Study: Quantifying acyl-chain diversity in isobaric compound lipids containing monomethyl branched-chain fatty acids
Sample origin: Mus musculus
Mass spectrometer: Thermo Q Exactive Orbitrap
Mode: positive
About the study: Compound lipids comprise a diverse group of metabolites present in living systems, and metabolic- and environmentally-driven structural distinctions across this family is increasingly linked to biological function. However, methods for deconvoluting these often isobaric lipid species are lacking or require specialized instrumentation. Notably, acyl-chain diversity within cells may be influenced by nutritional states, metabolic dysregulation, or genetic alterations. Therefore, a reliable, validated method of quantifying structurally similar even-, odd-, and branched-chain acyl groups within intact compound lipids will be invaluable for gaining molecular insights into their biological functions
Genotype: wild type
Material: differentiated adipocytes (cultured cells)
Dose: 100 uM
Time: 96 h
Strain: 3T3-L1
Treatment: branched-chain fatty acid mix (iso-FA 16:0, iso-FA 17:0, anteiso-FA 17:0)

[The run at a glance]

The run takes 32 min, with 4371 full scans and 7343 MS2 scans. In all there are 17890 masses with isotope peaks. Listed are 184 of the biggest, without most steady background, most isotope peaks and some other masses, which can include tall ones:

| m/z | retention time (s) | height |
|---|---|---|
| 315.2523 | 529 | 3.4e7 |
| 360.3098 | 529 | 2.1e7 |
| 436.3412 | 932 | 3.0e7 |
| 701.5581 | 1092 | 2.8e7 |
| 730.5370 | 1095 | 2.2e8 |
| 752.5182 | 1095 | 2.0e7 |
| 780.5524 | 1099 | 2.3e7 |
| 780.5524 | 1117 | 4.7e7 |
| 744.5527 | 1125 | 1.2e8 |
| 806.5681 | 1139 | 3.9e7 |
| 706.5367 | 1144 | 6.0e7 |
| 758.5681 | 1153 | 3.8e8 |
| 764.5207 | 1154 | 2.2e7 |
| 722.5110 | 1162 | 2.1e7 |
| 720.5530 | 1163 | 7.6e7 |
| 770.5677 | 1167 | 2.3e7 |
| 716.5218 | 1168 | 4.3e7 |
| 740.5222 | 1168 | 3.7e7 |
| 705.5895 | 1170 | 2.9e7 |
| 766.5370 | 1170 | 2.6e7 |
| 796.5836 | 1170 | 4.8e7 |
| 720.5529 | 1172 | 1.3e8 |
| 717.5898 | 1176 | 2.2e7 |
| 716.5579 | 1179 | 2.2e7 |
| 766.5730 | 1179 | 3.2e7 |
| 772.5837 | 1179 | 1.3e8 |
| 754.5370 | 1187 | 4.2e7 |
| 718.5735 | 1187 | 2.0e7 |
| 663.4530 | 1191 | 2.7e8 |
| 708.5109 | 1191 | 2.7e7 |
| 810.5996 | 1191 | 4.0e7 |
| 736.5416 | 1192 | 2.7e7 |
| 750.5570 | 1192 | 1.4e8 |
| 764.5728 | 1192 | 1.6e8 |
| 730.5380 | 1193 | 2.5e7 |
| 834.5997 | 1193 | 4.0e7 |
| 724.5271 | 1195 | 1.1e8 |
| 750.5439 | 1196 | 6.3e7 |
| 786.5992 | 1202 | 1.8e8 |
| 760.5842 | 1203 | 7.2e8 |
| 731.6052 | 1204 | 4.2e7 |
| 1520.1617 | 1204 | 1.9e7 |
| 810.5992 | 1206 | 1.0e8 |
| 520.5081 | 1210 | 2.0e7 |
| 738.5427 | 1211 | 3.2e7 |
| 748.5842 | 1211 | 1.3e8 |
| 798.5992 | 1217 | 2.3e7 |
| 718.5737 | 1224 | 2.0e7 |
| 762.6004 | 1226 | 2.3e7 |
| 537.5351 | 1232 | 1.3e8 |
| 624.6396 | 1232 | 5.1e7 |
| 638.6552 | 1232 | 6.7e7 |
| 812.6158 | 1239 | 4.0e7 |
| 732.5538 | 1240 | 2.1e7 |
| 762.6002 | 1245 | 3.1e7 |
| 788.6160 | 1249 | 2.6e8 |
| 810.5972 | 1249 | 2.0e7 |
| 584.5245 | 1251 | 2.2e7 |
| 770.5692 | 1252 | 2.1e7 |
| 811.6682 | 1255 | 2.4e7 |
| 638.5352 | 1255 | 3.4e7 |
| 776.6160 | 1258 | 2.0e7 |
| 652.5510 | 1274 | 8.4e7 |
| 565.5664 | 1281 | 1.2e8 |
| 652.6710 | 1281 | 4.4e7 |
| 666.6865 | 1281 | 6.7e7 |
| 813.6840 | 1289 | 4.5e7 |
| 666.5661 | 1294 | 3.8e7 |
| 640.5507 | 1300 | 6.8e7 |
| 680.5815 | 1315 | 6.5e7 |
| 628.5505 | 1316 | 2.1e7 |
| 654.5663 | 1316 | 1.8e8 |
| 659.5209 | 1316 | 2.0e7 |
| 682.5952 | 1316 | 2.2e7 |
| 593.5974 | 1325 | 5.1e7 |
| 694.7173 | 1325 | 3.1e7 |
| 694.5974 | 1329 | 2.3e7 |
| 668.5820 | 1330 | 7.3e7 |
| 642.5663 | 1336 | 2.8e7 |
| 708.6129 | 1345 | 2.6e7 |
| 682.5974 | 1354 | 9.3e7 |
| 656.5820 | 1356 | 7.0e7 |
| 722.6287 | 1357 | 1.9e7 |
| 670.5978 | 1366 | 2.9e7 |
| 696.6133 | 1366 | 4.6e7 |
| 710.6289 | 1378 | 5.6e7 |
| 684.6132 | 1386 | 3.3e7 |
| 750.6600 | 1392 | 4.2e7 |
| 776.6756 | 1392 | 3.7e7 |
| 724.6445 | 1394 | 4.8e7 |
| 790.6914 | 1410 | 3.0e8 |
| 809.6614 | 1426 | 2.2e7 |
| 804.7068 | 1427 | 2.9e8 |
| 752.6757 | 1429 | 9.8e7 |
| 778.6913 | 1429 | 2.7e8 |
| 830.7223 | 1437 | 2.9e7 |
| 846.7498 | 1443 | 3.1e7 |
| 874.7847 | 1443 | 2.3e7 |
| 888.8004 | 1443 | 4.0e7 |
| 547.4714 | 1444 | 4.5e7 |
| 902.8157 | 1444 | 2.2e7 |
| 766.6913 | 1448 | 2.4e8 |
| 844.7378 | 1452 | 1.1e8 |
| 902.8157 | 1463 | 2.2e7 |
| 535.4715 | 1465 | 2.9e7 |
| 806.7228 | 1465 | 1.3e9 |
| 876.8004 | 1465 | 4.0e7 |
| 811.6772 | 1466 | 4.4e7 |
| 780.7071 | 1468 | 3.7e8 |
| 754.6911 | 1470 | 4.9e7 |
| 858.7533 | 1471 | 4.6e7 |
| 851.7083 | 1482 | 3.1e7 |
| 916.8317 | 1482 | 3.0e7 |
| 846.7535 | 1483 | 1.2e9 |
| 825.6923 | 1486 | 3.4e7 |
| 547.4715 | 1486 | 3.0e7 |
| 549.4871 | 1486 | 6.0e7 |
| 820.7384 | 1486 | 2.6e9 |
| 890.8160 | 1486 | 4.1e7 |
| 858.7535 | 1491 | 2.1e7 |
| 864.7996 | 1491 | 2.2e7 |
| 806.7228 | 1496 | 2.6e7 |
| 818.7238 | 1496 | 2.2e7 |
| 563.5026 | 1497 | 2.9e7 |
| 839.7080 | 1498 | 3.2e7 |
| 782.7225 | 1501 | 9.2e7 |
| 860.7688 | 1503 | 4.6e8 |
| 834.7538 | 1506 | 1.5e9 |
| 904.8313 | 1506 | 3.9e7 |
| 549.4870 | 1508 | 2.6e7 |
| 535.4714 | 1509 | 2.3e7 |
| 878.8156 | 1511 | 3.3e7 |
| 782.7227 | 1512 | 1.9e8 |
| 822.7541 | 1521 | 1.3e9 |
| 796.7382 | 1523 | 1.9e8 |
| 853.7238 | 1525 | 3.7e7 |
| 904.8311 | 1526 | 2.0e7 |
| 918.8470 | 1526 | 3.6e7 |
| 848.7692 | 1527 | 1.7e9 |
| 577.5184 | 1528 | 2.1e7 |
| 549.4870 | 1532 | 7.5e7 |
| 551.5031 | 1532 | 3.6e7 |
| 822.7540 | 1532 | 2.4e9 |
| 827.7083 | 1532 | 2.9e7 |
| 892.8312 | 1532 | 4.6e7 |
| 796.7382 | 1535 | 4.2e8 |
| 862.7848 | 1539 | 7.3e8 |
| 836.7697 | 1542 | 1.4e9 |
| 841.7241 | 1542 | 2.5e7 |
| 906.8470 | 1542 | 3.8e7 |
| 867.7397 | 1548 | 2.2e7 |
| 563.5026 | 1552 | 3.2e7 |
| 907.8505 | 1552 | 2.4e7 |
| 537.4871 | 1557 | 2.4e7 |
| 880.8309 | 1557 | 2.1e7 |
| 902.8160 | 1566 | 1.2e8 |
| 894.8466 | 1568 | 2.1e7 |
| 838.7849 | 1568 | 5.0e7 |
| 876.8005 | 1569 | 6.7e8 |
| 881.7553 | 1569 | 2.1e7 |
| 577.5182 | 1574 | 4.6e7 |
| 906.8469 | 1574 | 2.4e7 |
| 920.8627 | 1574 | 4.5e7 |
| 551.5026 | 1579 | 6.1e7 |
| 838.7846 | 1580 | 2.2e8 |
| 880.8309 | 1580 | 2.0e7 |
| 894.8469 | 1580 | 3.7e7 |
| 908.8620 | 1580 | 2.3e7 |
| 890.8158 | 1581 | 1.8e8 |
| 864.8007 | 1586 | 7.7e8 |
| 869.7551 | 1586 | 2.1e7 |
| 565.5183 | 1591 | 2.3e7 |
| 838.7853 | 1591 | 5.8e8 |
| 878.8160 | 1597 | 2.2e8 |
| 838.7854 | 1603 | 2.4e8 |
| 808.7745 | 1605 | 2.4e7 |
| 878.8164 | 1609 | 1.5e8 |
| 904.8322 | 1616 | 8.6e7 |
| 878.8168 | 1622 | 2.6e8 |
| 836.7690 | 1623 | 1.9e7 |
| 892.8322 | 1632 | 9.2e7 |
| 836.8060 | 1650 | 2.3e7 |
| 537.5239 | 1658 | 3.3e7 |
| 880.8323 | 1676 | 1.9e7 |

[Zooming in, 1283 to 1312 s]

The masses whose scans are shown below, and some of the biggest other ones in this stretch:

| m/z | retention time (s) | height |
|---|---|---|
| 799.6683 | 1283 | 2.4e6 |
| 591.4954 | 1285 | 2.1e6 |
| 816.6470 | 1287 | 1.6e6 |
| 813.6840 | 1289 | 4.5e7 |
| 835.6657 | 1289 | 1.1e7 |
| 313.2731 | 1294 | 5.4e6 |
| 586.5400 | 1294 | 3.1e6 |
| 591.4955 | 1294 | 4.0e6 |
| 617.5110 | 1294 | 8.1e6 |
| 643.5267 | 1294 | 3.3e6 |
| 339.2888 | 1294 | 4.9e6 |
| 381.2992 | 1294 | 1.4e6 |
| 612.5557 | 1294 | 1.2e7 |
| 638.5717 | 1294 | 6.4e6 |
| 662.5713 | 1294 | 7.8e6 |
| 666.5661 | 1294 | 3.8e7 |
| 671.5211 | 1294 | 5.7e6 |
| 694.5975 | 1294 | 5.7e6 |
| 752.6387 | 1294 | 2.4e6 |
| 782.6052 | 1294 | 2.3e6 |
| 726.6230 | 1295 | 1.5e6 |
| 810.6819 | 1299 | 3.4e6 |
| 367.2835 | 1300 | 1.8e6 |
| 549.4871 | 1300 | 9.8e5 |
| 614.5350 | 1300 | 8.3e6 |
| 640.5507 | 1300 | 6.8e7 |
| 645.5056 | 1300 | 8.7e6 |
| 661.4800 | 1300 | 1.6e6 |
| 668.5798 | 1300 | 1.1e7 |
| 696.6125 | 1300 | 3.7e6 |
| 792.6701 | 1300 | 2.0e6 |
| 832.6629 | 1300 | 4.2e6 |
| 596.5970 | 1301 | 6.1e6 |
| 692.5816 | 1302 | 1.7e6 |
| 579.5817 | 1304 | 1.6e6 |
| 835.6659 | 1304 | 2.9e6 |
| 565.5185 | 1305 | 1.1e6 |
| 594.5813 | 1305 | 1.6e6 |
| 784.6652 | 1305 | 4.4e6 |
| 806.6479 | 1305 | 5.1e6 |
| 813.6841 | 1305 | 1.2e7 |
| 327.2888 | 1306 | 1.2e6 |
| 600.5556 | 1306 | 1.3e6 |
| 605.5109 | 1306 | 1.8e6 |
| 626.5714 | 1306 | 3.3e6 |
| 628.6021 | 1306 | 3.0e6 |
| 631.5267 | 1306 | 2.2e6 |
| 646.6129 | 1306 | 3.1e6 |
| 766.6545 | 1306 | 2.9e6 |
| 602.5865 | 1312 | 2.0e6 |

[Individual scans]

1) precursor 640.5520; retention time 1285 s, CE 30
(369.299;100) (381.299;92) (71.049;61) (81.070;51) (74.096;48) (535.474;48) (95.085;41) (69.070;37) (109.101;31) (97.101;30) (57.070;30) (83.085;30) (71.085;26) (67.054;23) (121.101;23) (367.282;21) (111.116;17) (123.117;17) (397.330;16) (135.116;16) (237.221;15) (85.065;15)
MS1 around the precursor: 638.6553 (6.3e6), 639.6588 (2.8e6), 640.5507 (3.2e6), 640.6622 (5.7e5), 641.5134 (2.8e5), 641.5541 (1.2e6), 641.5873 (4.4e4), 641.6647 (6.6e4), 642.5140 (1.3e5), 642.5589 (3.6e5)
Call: The ion is C38H74NO6+. (p = 0.93). Class: Glycerolipids.
Peaks:
  57.070 C4H9+
  67.054 C5H7+
  69.070 C5H9+
  71.049 C4H7O+
  71.085 C5H11+
  81.070 C6H9+
  83.085 C6H11+
  85.065 C5H9O+
  95.085 C7H11+
  97.101 C7H13+
  109.101 C8H13+
  111.116 C8H15+
  121.101 C9H13+
  123.117 C9H15+
  135.116 C10H15+
  237.221 C16H29O+
  367.282 C22H39O4+
  369.299 C22H41O4+
  381.299 C23H41O4+
  397.330 C24H45O4+
  535.474 C37H61NO+•

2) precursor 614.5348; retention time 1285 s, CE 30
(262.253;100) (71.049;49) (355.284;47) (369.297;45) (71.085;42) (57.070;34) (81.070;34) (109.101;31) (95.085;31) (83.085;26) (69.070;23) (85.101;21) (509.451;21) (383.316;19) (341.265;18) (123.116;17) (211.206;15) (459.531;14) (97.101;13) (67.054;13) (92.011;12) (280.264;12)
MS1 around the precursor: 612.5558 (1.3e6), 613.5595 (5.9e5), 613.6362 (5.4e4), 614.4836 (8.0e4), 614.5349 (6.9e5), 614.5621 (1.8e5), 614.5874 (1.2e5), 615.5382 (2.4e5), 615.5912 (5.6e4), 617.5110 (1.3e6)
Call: The ion is C36H72NO6+. (p = 1.00). Class: Glycerolipids.
Peaks:
  57.070 C4H9+
  67.054 C5H7+
  69.070 C5H9+
  71.049 C4H7O+
  71.085 C5H11+
  81.070 C6H9+
  83.085 C6H11+
  85.101 C6H13+
  95.085 C7H11+
  97.101 C7H13+
  109.101 C8H13+
  123.116 C9H15+
  211.206 C14H27O+
  262.253 C18H32N+
  355.284 C21H39O4+

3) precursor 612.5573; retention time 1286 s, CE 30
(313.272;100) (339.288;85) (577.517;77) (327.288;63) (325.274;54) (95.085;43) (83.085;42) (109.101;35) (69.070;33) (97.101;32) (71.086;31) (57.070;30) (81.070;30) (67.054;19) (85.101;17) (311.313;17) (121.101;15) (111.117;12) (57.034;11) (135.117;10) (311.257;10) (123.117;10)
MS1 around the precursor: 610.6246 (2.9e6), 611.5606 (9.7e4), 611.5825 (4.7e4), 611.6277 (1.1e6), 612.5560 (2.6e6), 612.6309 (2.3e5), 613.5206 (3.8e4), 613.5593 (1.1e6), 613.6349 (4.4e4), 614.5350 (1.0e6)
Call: DG 34:1, C37H70O5, [M+NH4]+; diacylglycerol by its class-specific fragments.
Peaks:
  57.034 C3H5O+
  57.070 C4H9+
  67.054 C5H7+
  69.070 C5H9+
  71.086 C5H11+
  81.070 C6H9+
  83.085 C6H11+
  85.101 C6H13+
  95.085 C7H11+
  97.101 C7H13+
  109.101 C8H13+
  111.117 C8H15+
  121.101 C9H13+
  123.117 C9H15+
  135.117 C10H15+
  311.257 C19H35O3+
  313.272 C19H37O3+
  325.274 C20H37O3+
  327.288 C20H39O3+
  339.288 C21H39O3+
  577.517 C37H69O4+ (H2O + NH3 lost)

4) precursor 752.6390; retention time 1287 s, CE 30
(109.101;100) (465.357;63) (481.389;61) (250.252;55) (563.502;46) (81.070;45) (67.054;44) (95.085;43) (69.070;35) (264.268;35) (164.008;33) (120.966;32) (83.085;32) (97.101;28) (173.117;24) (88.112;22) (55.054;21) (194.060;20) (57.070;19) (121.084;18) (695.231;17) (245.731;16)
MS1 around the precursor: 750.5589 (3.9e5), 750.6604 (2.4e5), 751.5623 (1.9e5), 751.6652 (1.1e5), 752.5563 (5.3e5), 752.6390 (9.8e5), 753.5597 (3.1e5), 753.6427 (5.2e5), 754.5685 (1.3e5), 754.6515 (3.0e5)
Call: Tentative composition C45H86NO7+. (p = 0.51).
Peaks:
  55.054 C4H7+
  57.070 C4H9+
  67.054 C5H7+
  69.070 C5H9+
  81.070 C6H9+
  83.085 C6H11+
  95.085 C7H11+
  97.101 C7H13+
  109.101 C8H13+
  173.117 C9H17O3+
  194.060 C13H8NO+
  250.252 C17H32N+
  264.268 C18H34N+
  465.357 C28H49O5+
  481.389 C29H53O5+
  563.502 C36H67O4+ (C9H19NO3 lost)

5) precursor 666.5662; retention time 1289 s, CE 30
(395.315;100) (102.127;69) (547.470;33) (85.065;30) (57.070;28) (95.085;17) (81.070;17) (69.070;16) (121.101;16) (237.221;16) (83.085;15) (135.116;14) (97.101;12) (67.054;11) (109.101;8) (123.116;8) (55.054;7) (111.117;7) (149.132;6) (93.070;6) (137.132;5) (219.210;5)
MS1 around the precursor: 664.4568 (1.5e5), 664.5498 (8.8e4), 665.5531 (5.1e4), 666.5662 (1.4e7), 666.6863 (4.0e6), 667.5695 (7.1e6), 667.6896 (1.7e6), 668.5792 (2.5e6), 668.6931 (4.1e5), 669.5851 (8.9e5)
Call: The ion is C40H76NO6+. (p = 0.98). Class: Glycerolipids.
Peaks:
  55.054 C4H7+
  57.070 C4H9+
  67.054 C5H7+
  69.070 C5H9+
  81.070 C6H9+
  83.085 C6H11+
  85.065 C5H9O+
  93.070 C7H9+
  95.085 C7H11+
  97.101 C7H13+
  109.101 C8H13+
  111.117 C8H15+
  121.101 C9H13+
  123.116 C9H15+
  135.116 C10H15+
  137.132 C10H17+
  149.132 C11H17+
  219.210 C16H27+
  237.221 C16H29O+
  395.315 C24H43O4+
  547.470 C35H63O4+ (C5H13NO2 lost)

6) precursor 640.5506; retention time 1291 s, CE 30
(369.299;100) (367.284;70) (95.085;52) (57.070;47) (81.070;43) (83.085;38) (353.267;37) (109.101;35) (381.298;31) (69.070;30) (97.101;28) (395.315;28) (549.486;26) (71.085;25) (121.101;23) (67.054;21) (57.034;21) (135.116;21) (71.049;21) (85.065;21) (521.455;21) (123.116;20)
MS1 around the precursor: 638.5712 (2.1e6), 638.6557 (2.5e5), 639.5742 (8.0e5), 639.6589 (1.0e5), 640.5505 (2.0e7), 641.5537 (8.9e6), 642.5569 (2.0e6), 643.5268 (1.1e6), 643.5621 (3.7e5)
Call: Tentative composition C38H74NO6+.
Peaks:
  57.034 C3H5O+
  57.070 C4H9+
  67.054 C5H7+
  69.070 C5H9+
  71.049 C4H7O+
  71.085 C5H11+
  81.070 C6H9+
  83.085 C6H11+
  85.065 C5H9O+
  95.085 C7H11+
  97.101 C7H13+
  109.101 C8H13+
  121.101 C9H13+
  123.116 C9H15+
  135.116 C10H15+
  353.267 C21H37O4+
  367.284 C22H39O4+
  369.299 C22H41O4+
  381.298 C23H41O4+
  395.315 C24H43O4+
  521.455 C33H61O4+ (C5H13NO2 lost)
  549.486 C35H65O4+ (C3H9NO2 lost)

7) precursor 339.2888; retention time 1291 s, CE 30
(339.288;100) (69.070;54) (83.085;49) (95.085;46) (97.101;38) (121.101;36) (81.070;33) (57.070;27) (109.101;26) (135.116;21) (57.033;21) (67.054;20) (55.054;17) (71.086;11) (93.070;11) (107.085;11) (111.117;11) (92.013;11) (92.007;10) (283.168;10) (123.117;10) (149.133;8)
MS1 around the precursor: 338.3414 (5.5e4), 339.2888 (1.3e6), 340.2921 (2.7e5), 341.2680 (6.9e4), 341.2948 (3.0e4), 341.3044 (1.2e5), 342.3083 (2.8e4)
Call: Comes out with scan 3, whose fragments include this mass, so it may be a piece formed before the scan. Without that clue: The ion is C21H39O3+. (p = 1.00). Class: Glycerolipids. May be an in-source fragment.
Peaks:
  55.054 C4H7+
  57.033 C3H5O+
  57.070 C4H9+
  67.054 C5H7+
  69.070 C5H9+
  71.086 C5H11+
  81.070 C6H9+
  83.085 C6H11+
  93.070 C7H9+
  95.085 C7H11+
  97.101 C7H13+
  107.085 C8H11+
  109.101 C8H13+
  111.117 C8H15+
  121.101 C9H13+
  123.117 C9H15+
  135.116 C10H15+
  149.133 C11H17+ (C10H22O3 lost)
  339.288 C21H39O3+ (precursor)

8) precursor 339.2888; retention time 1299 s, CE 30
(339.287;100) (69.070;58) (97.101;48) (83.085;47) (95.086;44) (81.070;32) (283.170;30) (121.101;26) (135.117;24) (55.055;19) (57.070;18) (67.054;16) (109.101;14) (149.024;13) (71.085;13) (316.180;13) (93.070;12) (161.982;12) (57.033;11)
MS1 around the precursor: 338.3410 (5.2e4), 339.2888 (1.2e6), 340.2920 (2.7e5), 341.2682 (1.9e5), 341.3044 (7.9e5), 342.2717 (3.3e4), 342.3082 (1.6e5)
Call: This mass peaks at the same time as that of scan 3, which has this ion among its fragments, so it may be a piece formed before the scan. From this scan alone: The ion is C21H39O3+. (p = 1.00). Class: Glycerolipids. May be an in-source fragment.
Peaks:
  55.055 C4H7+
  57.033 C3H5O+
  57.070 C4H9+
  67.054 C5H7+
  69.070 C5H9+
  71.085 C5H11+
  81.070 C6H9+
  83.085 C6H11+
  93.070 C7H9+
  95.086 C7H11+
  97.101 C7H13+
  109.101 C8H13+
  121.101 C9H13+
  135.117 C10H15+
  339.287 C21H39O3+ (precursor)

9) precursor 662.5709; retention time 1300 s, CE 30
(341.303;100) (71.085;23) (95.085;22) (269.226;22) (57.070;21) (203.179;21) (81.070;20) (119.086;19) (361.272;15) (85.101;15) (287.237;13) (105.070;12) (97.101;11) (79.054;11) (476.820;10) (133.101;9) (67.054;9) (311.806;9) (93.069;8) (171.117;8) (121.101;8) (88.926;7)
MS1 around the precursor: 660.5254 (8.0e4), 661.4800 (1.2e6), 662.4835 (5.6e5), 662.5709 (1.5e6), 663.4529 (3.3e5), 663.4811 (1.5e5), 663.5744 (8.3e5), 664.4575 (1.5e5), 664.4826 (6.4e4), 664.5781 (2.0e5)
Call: C41H72O5, [M+NH4]+: DG 18:0_20:4 or an isomer (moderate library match).
Peaks:
  93.069 C7H9+
  95.085 C7H11+
  97.101 C7H13+
  105.070 C8H9+
  119.086 C9H11+
  121.101 C9H13+
  133.101 C10H13+
  171.117 C13H15+
  203.179 C15H23+
  269.226 C20H29+
  341.303 C21H41O3+
  361.272 C23H37O3+

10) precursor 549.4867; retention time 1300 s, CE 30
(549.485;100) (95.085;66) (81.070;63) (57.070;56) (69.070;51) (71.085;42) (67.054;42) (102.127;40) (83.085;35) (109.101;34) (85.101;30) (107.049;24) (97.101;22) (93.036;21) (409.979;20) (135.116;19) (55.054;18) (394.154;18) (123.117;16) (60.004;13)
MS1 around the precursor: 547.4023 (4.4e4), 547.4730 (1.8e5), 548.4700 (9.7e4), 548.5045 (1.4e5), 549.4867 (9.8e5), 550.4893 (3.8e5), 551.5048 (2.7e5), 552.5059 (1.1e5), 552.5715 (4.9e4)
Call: Ion C35H65O4+, likely [M+H-H2O]+ of C35H66O5; structure open. (p = 0.92).
Peaks:
  55.054 C4H7+
  57.070 C4H9+
  67.054 C5H7+
  69.070 C5H9+
  71.085 C5H11+
  81.070 C6H9+
  83.085 C6H11+
  85.101 C6H13+
  95.085 C7H11+
  97.101 C7H13+
  107.049 C7H7O+
  109.101 C8H13+
  123.117 C9H15+
  135.116 C10H15+
  549.485 C35H65O4+ (precursor)

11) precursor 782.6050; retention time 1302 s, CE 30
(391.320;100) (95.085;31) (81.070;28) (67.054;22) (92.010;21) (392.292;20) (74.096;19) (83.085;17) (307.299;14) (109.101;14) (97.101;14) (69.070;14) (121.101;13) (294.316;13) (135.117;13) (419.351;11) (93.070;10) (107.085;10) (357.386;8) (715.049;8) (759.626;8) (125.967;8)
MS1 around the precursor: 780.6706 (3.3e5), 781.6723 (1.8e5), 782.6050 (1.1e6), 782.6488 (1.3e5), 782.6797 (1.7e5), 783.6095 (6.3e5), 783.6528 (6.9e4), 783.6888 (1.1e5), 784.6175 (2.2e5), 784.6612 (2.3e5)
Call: The ion is C45H85NO7P+. (p = 0.99). Class: Glycerophospholipids.
Peaks:
  67.054 C5H7+
  69.070 C5H9+
  74.096 C4H12N+
  81.070 C6H9+
  83.085 C6H11+
  93.070 C7H9+
  95.085 C7H11+
  97.101 C7H13+
  107.085 C8H11+
  109.101 C8H13+
  121.101 C9H13+
  135.117 C10H15+
  294.316 C20H40N+
  307.299 C21H39O+
  391.320 C25H43O3+
  392.292 C20H43NO4P+
  419.351 C27H47O3+

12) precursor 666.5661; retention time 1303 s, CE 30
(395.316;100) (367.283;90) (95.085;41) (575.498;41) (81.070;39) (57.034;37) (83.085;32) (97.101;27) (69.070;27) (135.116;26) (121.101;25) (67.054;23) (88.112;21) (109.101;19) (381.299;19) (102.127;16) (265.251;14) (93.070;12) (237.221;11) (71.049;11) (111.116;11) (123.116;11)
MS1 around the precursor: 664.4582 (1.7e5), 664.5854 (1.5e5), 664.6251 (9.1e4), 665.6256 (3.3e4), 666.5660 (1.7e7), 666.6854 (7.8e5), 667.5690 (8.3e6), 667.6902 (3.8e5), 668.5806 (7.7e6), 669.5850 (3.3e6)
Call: The ion is C40H76NO6+. (p = 0.98). Class: Glycerolipids.
Peaks:
  57.034 C3H5O+
  67.054 C5H7+
  69.070 C5H9+
  71.049 C4H7O+
  81.070 C6H9+
  83.085 C6H11+
  93.070 C7H9+
  95.085 C7H11+
  97.101 C7H13+
  109.101 C8H13+
  111.116 C8H15+
  121.101 C9H13+
  123.116 C9H15+
  135.116 C10H15+
  237.221 C16H29O+
  265.251 C18H33O+
  367.283 C22H39O4+
  381.299 C23H41O4+
  395.316 C24H43O4+

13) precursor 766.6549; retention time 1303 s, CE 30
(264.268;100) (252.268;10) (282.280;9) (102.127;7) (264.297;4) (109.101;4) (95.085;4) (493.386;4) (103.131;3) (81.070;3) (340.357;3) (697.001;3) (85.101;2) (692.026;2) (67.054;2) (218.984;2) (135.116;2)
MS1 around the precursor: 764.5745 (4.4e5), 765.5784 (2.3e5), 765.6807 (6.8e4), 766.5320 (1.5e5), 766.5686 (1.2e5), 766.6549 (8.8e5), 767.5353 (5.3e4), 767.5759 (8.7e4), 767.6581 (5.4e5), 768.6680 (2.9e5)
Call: Ion C46H88NO7+, likely [M+H-H2O]+ of C46H89NO8; structure open. (p = 0.94).
Peaks:
  95.085 C7H11+
  102.127 C6H16N+
  109.101 C8H13+
  252.268 C17H34N+
  264.268 C18H34N+
  493.386 C30H53O5+

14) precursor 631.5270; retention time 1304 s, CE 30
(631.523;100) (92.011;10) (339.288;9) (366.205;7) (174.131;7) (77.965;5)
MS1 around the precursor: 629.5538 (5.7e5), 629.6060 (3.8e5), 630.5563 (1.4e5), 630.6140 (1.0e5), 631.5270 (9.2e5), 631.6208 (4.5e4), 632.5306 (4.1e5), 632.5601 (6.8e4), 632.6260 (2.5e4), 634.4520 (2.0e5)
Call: The ion is C38H72NaO5+. Another ion of the same compound would help confirm this.

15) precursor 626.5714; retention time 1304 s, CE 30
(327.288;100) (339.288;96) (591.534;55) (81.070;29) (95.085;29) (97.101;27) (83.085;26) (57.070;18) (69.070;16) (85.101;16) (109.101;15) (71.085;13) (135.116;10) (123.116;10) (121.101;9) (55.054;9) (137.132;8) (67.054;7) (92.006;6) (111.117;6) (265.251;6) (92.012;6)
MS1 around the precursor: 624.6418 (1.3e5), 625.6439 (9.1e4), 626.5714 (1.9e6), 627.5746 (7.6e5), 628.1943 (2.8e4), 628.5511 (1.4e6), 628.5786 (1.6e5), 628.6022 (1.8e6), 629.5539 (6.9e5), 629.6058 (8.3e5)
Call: DG 17:0_18:1, C38H72O5, [M+NH4]+; diacylglycerol by its class-specific fragments. Double-bond positions are not determined.
Peaks:
  55.054 C4H7+
  57.070 C4H9+
  67.054 C5H7+
  69.070 C5H9+
  71.085 C5H11+
  81.070 C6H9+
  83.085 C6H11+
  85.101 C6H13+
  95.085 C7H11+
  97.101 C7H13+
  109.101 C8H13+
  111.117 C8H15+
  121.101 C9H13+
  123.116 C9H15+
  135.116 C10H15+
  137.132 C10H17+
  327.288 C20H39O3+
  339.288 C21H39O3+
  591.534 C38H71O4+ (H2O + NH3 lost)

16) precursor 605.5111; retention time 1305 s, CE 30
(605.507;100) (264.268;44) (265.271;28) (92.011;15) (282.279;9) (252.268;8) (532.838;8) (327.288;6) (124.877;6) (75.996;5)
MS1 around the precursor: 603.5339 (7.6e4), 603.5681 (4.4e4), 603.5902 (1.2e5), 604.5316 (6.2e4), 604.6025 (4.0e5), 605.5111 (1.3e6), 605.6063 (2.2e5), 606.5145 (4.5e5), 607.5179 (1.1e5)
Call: The ion is C36H70NaO5+. Another ion of the same compound would help confirm this.

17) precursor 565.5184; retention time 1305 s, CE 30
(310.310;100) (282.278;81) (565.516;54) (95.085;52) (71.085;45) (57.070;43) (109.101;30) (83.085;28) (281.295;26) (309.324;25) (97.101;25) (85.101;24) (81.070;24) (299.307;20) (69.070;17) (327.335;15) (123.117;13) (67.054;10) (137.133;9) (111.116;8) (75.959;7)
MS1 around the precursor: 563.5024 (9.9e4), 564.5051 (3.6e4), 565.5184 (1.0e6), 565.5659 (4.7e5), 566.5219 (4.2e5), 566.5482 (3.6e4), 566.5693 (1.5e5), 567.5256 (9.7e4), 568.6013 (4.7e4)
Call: Tentative composition C36H69O4+. The call may need more than this one scan. (p = 0.83).
Peaks:
  57.070 C4H9+
  67.054 C5H7+
  69.070 C5H9+
  71.085 C5H11+
  81.070 C6H9+
  83.085 C6H11+
  85.101 C6H13+
  95.085 C7H11+
  97.101 C7H13+
  109.101 C8H13+
  111.116 C8H15+
  123.117 C9H15+
  137.133 C10H17+
  565.516 C36H69O4+ (precursor)

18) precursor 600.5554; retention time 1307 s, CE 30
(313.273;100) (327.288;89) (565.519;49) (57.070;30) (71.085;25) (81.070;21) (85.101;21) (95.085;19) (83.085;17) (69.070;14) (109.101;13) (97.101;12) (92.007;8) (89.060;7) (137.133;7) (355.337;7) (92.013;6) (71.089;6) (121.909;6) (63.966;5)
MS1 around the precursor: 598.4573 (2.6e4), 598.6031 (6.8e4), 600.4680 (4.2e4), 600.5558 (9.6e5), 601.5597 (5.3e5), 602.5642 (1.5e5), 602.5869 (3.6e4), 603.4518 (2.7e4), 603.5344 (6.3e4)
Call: The fragments point to diacylglycerol: DG 16:0_17:0, C36H70O5, [M+NH4]+.
Peaks:
  57.070 C4H9+
  69.070 C5H9+
  71.085 C5H11+
  81.070 C6H9+
  83.085 C6H11+
  85.101 C6H13+
  95.085 C7H11+
  97.101 C7H13+
  109.101 C8H13+
  137.133 C10H17+
  313.273 C19H37O3+
  327.288 C20H39O3+
  565.519 C36H69O4+ (H2O + NH3 lost)

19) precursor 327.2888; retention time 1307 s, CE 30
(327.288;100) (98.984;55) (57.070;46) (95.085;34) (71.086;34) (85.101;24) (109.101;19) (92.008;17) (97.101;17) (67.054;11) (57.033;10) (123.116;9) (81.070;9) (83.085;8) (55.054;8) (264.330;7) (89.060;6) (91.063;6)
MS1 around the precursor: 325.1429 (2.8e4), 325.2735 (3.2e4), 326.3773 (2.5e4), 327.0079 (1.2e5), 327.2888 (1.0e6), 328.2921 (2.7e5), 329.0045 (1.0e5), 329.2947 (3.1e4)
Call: Appears at about the same time as scan 15, which has this ion among its fragments, so it may be a piece formed before the scan. Going by this scan only: The ion is C20H39O3+. (p = 1.00). Class: Glycerolipids.
Peaks:
  55.054 C4H7+
  57.033 C3H5O+
  57.070 C4H9+
  67.054 C5H7+
  71.086 C5H11+
  81.070 C6H9+
  83.085 C6H11+
  85.101 C6H13+
  95.085 C7H11+
  97.101 C7H13+
  109.101 C8H13+
  123.116 C9H15+
  327.288 C20H39O3+ (precursor)

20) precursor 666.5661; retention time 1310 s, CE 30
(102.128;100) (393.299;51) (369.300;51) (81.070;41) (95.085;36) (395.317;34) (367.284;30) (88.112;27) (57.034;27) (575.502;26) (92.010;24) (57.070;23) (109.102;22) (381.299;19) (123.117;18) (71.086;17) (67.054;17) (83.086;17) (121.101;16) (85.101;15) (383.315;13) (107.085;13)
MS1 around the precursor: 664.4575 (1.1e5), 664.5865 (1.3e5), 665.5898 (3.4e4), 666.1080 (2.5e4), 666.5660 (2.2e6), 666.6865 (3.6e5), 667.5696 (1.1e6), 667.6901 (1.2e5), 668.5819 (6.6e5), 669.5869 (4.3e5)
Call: Tentative composition C40H76NO6+. (p = 0.82). Class: Glycerolipids.
Peaks:
  57.034 C3H5O+
  57.070 C4H9+
  67.054 C5H7+
  71.086 C5H11+
  81.070 C6H9+
  83.086 C6H11+
  85.101 C6H13+
  95.085 C7H11+
  107.085 C8H11+
  109.102 C8H13+
  121.101 C9H13+
  123.117 C9H15+
  367.284 C22H39O4+
  381.299 C23H41O4+
  383.315 C23H43O4+
  393.299 C24H41O4+
  575.502 C37H67O4+ (C3H9NO2 lost)

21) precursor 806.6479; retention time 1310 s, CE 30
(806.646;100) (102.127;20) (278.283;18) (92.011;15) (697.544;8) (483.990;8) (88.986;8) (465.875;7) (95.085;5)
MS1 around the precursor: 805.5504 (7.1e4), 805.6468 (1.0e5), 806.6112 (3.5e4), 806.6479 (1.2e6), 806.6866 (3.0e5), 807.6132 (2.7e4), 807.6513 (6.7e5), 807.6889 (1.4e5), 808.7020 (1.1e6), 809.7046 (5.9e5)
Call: [M+Na]+ of HexCer 40:1;O2, C46H89NO8. Another ion of the same compound would help confirm this. (p = 0.90).
Peaks:
  88.986 C2HO4+
  92.011 C3H3NNaO+
  95.085 C7H11+
  102.127 C6H16N+
  278.283 C19H36N+
  806.646 C46H89NNaO8+ (precursor)

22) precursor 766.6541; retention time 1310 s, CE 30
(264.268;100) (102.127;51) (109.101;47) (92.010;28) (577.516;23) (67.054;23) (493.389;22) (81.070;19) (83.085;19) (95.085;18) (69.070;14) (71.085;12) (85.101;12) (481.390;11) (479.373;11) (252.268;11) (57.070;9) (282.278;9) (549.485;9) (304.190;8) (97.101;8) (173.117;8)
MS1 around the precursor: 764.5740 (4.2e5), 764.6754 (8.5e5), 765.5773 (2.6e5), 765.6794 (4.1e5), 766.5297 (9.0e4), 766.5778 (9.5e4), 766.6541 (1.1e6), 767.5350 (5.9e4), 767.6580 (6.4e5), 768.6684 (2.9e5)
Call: Probably HexCer 40:1;O2, C46H89NO8, as [M+H-H2O]+. (p = 0.76).
Peaks:
  57.070 C4H9+
  67.054 C5H7+
  69.070 C5H9+
  71.085 C5H11+
  81.070 C6H9+
  83.085 C6H11+
  85.101 C6H13+
  95.085 C7H11+
  97.101 C7H13+
  102.127 C6H16N+
  109.101 C8H13+
  173.117 C9H17O3+
  252.268 C17H34N+
  264.268 C18H34N+
  282.278 C18H36NO+
  304.190 C18H26NO3+
  479.373 C29H51O5+
  493.389 C30H53O5+
  549.485 C35H65O4+
  577.516 C37H69O4+ (C9H19NO3 lost)

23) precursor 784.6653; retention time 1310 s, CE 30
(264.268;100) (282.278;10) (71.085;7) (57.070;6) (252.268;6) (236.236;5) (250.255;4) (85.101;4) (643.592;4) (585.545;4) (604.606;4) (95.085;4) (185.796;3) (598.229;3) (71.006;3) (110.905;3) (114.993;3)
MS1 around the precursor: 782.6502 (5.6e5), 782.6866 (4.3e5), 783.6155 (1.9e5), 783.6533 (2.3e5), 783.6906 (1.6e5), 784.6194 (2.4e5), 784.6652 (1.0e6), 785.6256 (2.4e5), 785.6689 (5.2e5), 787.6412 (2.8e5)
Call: Appears at about the same time as scan 21, and together they fit one molecule, C46H89NO8, as [M+Na]+ there and [M+H]+ here. Lipid: HexCer 18:1;O2/22:0 (C46H89NO8, [M+H]+).
Peaks:
  57.070 C4H9+
  71.085 C5H11+
  85.101 C6H13+
  236.236 C16H30N+
  252.268 C17H34N+
  264.268 C18H34N+
  282.278 C18H36NO+
  585.545 C36H73O5+ (C10H17NO3 lost)

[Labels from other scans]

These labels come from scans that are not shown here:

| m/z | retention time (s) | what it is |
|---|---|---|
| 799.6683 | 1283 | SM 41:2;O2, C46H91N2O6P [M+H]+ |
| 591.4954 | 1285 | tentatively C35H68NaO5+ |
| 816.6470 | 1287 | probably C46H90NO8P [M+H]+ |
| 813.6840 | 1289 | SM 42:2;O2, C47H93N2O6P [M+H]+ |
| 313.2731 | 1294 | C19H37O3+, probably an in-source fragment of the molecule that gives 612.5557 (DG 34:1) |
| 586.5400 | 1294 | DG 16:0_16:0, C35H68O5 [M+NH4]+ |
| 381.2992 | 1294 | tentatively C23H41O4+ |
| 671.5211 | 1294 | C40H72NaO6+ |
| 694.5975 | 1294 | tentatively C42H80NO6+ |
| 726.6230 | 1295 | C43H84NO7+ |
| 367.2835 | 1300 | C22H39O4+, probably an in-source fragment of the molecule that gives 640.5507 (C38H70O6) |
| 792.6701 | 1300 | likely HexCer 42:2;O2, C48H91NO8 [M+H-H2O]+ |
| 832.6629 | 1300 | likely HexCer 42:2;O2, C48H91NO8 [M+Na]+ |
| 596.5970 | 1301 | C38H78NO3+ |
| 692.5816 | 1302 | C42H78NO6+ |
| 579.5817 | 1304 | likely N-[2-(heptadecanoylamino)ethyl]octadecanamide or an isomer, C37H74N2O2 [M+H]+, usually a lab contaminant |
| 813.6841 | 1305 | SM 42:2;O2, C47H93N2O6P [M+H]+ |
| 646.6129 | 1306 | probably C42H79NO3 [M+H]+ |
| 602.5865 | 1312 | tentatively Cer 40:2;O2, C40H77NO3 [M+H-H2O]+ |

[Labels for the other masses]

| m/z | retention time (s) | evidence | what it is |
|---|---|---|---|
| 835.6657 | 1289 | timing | probably [M+Na]+ of the molecule that gives 813.6840 (SM 42:2;O2) |
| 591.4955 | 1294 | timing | probably [M+Na]+ of the molecule that gives 586.5400 (DG 16:0_16:0) |
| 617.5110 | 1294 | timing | probably [M+Na]+ of the molecule that gives 612.5557 (DG 34:1) |
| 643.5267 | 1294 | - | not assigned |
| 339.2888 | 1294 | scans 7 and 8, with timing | C21H39O3+, probably an in-source fragment of the molecule that gives 612.5557 (DG 34:1) |
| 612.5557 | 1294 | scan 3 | DG 34:1, C37H70O5 [M+NH4]+ |
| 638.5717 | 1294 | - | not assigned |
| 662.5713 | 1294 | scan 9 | tentatively DG 18:0_20:4 or an isomer, C41H72O5 [M+NH4]+ |
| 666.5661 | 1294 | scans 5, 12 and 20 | C40H76NO6+ |
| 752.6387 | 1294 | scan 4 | tentatively C45H86NO7+ |
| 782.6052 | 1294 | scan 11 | C45H85NO7P+ |
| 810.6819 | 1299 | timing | probably [M+H]+ of the molecule that gives 832.6629 (likely HexCer 42:2;O2) |
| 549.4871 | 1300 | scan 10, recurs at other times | probably C35H66O5 [M+H-H2O]+ (perhaps background, or a peak's tail) |
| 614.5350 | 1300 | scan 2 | C36H72NO6+ |
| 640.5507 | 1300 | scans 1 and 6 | C38H74NO6+, which with 645.5056, 661.4800 and 367.2835 fits [M+NH4]+ of C38H70O6 |
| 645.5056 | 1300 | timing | probably [M+Na]+ of the molecule that gives 640.5507 (C38H70O6) |
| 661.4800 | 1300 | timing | probably [M+K]+ of the molecule that gives 640.5507 (C38H70O6) |
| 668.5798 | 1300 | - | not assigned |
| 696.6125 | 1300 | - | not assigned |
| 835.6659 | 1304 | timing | probably [M+Na]+ of the molecule that gives 813.6841 (SM 42:2;O2) |
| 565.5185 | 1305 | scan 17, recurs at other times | tentatively C36H69O4+ (perhaps background, or a peak's tail) |
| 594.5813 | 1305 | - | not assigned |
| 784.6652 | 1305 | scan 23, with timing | probably [M+H]+ of the molecule that gives 806.6479 (likely HexCer 40:1;O2) |
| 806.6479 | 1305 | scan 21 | likely HexCer 40:1;O2, C46H89NO8 [M+Na]+ |
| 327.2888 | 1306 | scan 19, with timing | C20H39O3+, probably an in-source fragment of the molecule that gives 626.5714 (DG 17:0_18:1) |
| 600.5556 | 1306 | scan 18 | DG 16:0_17:0, C36H70O5 [M+NH4]+ |
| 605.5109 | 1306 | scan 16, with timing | probably [M+Na]+ of the molecule that gives 600.5556 (DG 16:0_17:0) |
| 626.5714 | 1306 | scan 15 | DG 17:0_18:1, C38H72O5 [M+NH4]+ |
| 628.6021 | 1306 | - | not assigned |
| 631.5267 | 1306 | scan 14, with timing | probably [M+Na]+ of the molecule that gives 626.5714 (DG 17:0_18:1) |
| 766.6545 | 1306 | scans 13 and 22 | likely HexCer 40:1;O2, C46H89NO8 [M+H-H2O]+ |

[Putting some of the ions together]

- At 1289 s, 2 masses probably come from one molecule, SM 42:2;O2 (C47H93N2O6P): 813.6840 [M+H]+ and 835.6657 [M+Na]+.
- At 1294 s, 2 masses probably come from one molecule, DG 16:0_16:0 (C35H68O5): 586.5400 [M+NH4]+ and 591.4955 [M+Na]+.
- At 1294 s, 4 masses probably come from one molecule, DG 34:1 (C37H70O5): 612.5557 [M+NH4]+, 617.5110 [M+Na]+, 313.2731 fragment and 339.2888 fragment.
- At 1300 s, 2 masses probably come from one molecule, likely HexCer 42:2;O2 (C48H91NO8): 832.6629 [M+Na]+ and 810.6819 [M+H]+.
- At 1300 s, 4 masses probably come from one molecule, C38H70O6: 640.5507 [M+NH4]+, 645.5056 [M+Na]+, 661.4800 [M+K]+ and 367.2835 fragment.
- At 1305 s, 2 masses probably come from one molecule, likely HexCer 40:1;O2 (C46H89NO8): 806.6479 [M+Na]+ and 784.6652 [M+H]+.
- At 1305 s, 2 masses probably come from one molecule, SM 42:2;O2 (C47H93N2O6P): 813.6841 [M+H]+ and 835.6659 [M+Na]+.
- At 1306 s, 3 masses probably come from one molecule, DG 17:0_18:1 (C38H72O5): 626.5714 [M+NH4]+, 631.5267 [M+Na]+ and 327.2888 fragment.
- At 1306 s, 2 masses probably come from one molecule, DG 16:0_17:0 (C36H70O5): 600.5556 [M+NH4]+ and 605.5109 [M+Na]+.